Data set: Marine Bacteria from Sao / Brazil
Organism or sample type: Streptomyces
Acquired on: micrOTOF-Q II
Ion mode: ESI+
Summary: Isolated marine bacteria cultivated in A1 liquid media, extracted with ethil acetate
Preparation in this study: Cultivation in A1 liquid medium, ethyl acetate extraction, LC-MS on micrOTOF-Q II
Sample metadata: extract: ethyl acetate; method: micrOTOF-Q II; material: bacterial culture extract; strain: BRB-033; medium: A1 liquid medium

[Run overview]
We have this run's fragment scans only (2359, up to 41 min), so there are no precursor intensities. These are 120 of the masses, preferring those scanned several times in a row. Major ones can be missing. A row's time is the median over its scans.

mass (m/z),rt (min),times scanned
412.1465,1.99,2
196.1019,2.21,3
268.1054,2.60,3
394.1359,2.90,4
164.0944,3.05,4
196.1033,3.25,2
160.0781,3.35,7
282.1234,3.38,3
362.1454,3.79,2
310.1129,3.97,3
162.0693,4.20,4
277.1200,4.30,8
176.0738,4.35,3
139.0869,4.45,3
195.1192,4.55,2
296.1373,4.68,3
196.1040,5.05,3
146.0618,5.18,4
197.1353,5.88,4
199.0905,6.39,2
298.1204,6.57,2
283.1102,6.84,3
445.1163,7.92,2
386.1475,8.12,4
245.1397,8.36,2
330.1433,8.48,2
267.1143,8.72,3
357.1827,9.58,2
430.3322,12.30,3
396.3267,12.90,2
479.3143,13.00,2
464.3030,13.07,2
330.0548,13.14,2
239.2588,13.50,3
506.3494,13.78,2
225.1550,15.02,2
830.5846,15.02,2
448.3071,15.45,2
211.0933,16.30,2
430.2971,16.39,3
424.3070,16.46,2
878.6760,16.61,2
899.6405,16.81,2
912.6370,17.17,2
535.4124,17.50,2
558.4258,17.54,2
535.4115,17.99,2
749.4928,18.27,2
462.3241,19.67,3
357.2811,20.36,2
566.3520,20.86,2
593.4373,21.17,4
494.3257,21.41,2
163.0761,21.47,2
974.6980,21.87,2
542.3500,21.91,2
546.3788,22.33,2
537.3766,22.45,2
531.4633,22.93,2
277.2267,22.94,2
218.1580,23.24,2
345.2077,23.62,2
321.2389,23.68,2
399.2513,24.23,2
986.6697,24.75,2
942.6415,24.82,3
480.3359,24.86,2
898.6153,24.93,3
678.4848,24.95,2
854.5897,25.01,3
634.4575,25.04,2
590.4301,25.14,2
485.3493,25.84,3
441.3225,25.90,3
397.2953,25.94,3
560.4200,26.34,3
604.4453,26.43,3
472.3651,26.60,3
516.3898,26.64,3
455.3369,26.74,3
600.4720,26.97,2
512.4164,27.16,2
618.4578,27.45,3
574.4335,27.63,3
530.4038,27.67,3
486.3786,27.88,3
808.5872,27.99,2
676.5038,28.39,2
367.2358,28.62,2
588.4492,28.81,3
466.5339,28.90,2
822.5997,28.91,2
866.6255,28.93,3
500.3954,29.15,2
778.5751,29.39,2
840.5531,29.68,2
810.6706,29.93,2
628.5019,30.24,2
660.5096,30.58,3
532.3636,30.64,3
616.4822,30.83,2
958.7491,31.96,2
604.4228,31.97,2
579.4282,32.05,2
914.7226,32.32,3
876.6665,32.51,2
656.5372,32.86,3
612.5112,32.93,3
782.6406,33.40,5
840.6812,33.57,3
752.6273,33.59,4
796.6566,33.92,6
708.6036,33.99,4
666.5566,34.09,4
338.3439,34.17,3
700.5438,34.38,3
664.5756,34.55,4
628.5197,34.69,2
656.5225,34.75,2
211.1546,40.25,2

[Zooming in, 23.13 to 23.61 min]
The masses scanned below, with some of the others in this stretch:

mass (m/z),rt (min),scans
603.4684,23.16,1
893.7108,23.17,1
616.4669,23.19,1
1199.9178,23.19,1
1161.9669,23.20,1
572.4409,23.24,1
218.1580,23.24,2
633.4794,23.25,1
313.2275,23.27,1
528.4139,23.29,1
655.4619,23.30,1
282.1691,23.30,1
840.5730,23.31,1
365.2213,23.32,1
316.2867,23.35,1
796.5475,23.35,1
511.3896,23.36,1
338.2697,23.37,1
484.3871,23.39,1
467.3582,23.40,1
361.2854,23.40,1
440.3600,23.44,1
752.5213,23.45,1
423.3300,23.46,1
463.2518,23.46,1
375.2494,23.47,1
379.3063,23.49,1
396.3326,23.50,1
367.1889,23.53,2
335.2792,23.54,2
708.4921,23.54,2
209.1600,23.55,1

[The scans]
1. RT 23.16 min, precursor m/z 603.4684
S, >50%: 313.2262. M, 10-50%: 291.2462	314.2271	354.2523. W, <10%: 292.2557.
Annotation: Best ion formula, uncertain: C36H60N4NaO2+. (p = 0.63)

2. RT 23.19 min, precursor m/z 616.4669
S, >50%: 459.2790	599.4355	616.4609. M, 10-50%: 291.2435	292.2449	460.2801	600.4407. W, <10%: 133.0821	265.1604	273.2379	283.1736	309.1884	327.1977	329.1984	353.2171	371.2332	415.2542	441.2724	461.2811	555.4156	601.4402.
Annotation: Ion C30H66NO11+, likely [M+NH4]+ of C30H62O11; structure open. This scan alone may not settle the call. (p = 0.83).
Annotated peaks:
265.1604 C12H25O6+
309.1884 C14H29O7+
327.1977 C14H31O8+
415.2542 C18H39O10+
459.2790 C20H43O11+
599.4355 C30H63O11+ (NH3 lost)
616.4609 precursor
Structure candidates for C30H62O11 [M+NH4]+, most likely first:
CCCCCCCCCCOCCOCCOCCOCCOCCOCCOCCOCCOCCOCCO, p=0.43
other, p=0.57

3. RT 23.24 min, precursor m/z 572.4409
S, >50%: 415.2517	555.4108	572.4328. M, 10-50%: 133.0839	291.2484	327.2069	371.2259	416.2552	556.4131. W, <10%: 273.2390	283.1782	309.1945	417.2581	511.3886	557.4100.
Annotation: Ion C28H62NO10+, likely [M+NH4]+ of C28H58O10; structure open. (p = 0.84).
Annotated peaks:
133.0839 C6H13O3+
273.2390 C16H33O3+
291.2484 C16H35O4+
371.2259 C16H35O9+
415.2517 C18H39O10+
555.4108 C28H59O10+ (NH3 lost)
572.4328 precursor
Structure candidates for C28H58O10 [M+NH4]+, most likely first:
CCCCCCCCCCOCCOCCOCCOCCOCCOCCOCCOCCOCCO, p=0.49
CC(C)CCCCCCCOCCOCCOCCOCCOCCOCCOCCOCCOCCO, p=0.04
other, p=0.47

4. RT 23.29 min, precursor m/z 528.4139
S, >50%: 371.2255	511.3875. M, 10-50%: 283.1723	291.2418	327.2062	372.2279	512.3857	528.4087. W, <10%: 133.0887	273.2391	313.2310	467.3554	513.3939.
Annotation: Best ion formula, uncertain: C26H58NO9+. This spectrum alone may not be enough to confirm it. (p = 0.62).
Annotated peaks:
283.1723 C12H27O7+
371.2255 C16H35O9+
528.4087 precursor
Structure candidates for C26H54O9 [M+NH4]+, most likely first:
CCCCCCCCCCOCCOCCOCCOCCOCCOCCOCCOCCO, p=0.31
other, p=0.69

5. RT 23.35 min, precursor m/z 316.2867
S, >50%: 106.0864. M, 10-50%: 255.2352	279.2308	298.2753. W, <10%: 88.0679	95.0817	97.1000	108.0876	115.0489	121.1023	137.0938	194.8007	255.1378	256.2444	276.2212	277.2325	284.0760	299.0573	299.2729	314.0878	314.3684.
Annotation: Ion C18H38NO3+, likely [M+H]+ of C18H37NO3; structure open. (p = 0.75).
Annotated peaks:
97.1000 C7H13+
106.0864 C4H12NO2+
121.1023 C9H13+
298.2753 C18H36NO2+ (H2O lost)
Structure candidates for C18H37NO3 [M+H]+, most likely first:
N,N-bis(2-hydroxyethyl)tetradecanamide, CCCCCCCCCCCCCC(=O)N(CCO)CCO, p=0.14
other, p=0.86

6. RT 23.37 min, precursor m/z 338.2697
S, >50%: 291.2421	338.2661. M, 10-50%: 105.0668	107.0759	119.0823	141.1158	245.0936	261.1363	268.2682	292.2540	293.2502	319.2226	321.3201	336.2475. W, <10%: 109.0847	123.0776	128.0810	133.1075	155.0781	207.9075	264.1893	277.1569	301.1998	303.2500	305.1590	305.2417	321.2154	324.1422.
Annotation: Comes out with scan 5, and together they fit one molecule, C18H37NO3, as [M+H]+ there and [M+Na]+ here. The ion is then C18H37NNaO3+.

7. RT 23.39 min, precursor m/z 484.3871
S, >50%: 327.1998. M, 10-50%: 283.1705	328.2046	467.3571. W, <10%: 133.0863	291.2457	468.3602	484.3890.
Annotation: Ion C24H54NO8+, likely [M+NH4]+ of C24H50O8; structure open. (p = 0.96). Class: Organooxygen compounds.
Annotated peaks:
133.0863 C6H13O3+
283.1705 C12H27O7+
327.1998 C14H31O8+
467.3571 C24H51O8+ (NH3 lost)
Structure candidates for C24H50O8 [M+NH4]+, most likely first:
CCCCCCCCCCOCCOCCOCCOCCOCCOCCOCCO, p=0.49
CC(C)CCCCCCCOCCOCCOCCOCCOCCOCCOCCO, p=0.10
other, p=0.41

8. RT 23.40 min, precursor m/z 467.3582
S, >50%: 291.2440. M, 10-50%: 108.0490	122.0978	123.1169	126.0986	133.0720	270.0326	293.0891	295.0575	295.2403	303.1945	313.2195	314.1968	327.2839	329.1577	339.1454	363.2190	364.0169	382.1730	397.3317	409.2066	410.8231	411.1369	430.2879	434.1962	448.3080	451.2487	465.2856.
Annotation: Appears at about the same time as scan 7, and the two masses fit one molecule, C24H50O8, as [M+NH4]+ there and [M+H]+ here. The ion is then C24H51O8+.

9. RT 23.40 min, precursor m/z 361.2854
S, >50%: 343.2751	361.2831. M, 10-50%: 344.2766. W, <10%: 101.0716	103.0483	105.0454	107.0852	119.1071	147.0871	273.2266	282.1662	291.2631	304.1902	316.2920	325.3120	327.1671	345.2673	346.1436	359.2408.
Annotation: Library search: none. Ranked ion formulas (unconfirmed): C22H37N2O2+, score 0.90. If right, neutral C22H36N2O2, [M+H]+. If C22H37N2O2+: fragments: 343.2751 C22H35N2O+, 105.0454 C6H5N2+.

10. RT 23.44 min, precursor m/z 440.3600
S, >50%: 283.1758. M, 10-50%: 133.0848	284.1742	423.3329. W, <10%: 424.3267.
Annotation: Ion C22H50NO7+, likely [M+NH4]+ of C22H46O7; structure open. (p = 0.87).
Annotated peaks:
133.0848 C6H13O3+
283.1758 C12H27O7+
423.3329 C22H47O7+ (NH3 lost)
424.3267 C21H46NO7+ (CH4 lost)
Structure candidates for C22H46O7 [M+NH4]+, most likely first:
CCCCCCCCCCOCCOCCOCCOCCOCCOCCO, p=0.24
CCCCCCCCC(C)OCCOCCOCCOCCOCCOCCO (in silico), p=0.03
other, p=0.73

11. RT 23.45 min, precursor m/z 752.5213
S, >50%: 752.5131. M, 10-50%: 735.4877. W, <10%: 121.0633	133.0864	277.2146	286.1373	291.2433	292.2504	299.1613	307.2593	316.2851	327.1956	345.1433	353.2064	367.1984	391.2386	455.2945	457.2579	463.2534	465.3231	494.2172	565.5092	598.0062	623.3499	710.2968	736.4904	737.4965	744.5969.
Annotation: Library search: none. Ranked ion formulas (unconfirmed): C42H75NO8P+, score 0.13. Neutral losses: NH3 to 735.4877.

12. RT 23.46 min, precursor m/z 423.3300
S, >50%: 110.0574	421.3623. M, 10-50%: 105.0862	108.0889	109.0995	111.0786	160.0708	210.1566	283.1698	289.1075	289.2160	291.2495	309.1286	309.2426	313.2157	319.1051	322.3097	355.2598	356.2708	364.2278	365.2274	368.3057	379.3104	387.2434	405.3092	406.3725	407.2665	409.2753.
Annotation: Best ion formula, uncertain: C22H47O7+. This ion alone may not settle the call.

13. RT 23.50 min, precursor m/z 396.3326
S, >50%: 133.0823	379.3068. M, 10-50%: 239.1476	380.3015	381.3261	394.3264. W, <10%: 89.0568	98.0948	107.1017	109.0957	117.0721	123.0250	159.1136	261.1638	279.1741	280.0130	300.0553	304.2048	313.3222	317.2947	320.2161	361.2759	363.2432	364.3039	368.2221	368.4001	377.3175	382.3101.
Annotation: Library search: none. No formula scored well. Small ions: 98.0948 C6H12N+.

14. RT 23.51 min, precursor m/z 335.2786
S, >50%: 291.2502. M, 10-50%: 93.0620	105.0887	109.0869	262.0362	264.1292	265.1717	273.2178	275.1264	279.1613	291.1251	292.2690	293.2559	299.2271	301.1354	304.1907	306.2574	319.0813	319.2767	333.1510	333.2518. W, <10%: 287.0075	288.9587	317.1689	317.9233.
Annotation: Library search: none. No formula scored well. Neutral losses: HNCO to 292.2690. Small ions: 105.0887 C5H13O2+.

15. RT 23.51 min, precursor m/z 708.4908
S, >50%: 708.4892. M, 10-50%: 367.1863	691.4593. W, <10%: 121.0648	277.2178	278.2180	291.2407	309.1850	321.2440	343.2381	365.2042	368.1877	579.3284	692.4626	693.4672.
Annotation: Best ion formula, uncertain: C36H70NO12+. This spectrum alone may not be enough to confirm it. (p = 0.69).
Annotated peaks:
277.2178 C18H29O2+
367.1863 C23H27O4+
579.3284 C28H51O12+
691.4593 C36H67O12+ (NH3 lost)
708.4892 precursor
Structure candidates for C36H66O12 [M+NH4]+, most likely first:
Octoxynol-11, CC(C)(C)CC(C)(C)c1ccc(OCCOCCOCCOCCOCCOCCOCCOCCOCCOCCOCCO)cc1, p=0.20
CCCCCCCCc1ccc(OCCOCCOCCOCCOCCOCCOCCOCCOCCOCCOCCO)cc1, p=0.09
other, p=0.71

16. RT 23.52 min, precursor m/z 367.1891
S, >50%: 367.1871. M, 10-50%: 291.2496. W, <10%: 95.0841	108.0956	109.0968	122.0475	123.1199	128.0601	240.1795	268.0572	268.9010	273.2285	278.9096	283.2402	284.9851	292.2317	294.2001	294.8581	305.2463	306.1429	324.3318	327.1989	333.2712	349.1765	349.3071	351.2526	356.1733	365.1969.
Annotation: Best ion formula, uncertain: C16H32O7P+. This spectrum alone may not be enough to confirm it.

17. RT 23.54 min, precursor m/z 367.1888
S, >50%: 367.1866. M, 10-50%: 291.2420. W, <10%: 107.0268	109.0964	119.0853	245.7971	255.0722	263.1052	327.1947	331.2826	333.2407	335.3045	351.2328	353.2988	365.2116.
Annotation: Best ion formula, uncertain: C21H28NaO4+. This ion alone may not settle the call.

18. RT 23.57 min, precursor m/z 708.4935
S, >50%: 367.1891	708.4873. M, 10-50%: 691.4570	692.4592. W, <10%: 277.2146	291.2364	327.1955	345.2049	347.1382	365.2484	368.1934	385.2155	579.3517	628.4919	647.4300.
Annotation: Best ion formula, uncertain: C36H70NO12+. This spectrum alone may not be enough to confirm it. (p = 0.71).
Annotated peaks:
277.2146 C18H29O2+
367.1891 C23H27O4+
691.4570 C36H67O12+ (NH3 lost)
708.4873 precursor
Structure candidates for C36H66O12 [M+NH4]+, most likely first:
Octoxynol-11, CC(C)(C)CC(C)(C)c1ccc(OCCOCCOCCOCCOCCOCCOCCOCCOCCOCCOCCO)cc1, p=0.20
CCCCCCCCc1ccc(OCCOCCOCCOCCOCCOCCOCCOCCOCCOCCOCCO)cc1, p=0.09
other, p=0.71

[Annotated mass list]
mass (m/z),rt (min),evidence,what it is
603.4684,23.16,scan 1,tentatively C36H60N4NaO2+
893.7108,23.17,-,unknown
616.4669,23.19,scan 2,probably C30H62O11 [M+NH4]+
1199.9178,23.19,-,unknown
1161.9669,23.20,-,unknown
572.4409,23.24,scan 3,probably C28H58O10 [M+NH4]+
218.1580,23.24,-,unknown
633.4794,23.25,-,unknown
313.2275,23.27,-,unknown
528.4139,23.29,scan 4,tentatively C26H58NO9+
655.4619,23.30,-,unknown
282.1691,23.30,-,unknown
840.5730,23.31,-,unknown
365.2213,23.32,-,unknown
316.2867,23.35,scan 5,probably C18H37NO3 [M+H]+
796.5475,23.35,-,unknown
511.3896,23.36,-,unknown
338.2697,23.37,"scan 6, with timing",probably [M+Na]+ of the molecule that gives 316.2867 (C18H37NO3)
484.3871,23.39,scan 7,probably C24H50O8 [M+NH4]+
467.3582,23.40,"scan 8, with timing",probably [M+H]+ of the molecule that gives 484.3871 (C24H50O8)
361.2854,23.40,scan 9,unknown
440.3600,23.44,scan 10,probably C22H46O7 [M+NH4]+
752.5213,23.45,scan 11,unknown
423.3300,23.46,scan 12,tentatively C22H47O7+
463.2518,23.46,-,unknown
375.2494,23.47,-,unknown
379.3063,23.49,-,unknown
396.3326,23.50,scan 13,unknown
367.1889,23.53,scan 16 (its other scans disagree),tentatively C16H32O7P+
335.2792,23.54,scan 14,unknown
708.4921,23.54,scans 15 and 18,tentatively C36H70NO12+
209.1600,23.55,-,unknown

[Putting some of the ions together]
- At 23.35 min, 2 masses probably come from one molecule, C18H37NO3: 316.2867 [M+H]+ and 338.2697 [M+Na]+.
- At 23.39 min, 2 masses probably come from one molecule, C24H50O8: 484.3871 [M+NH4]+ and 467.3582 [M+H]+.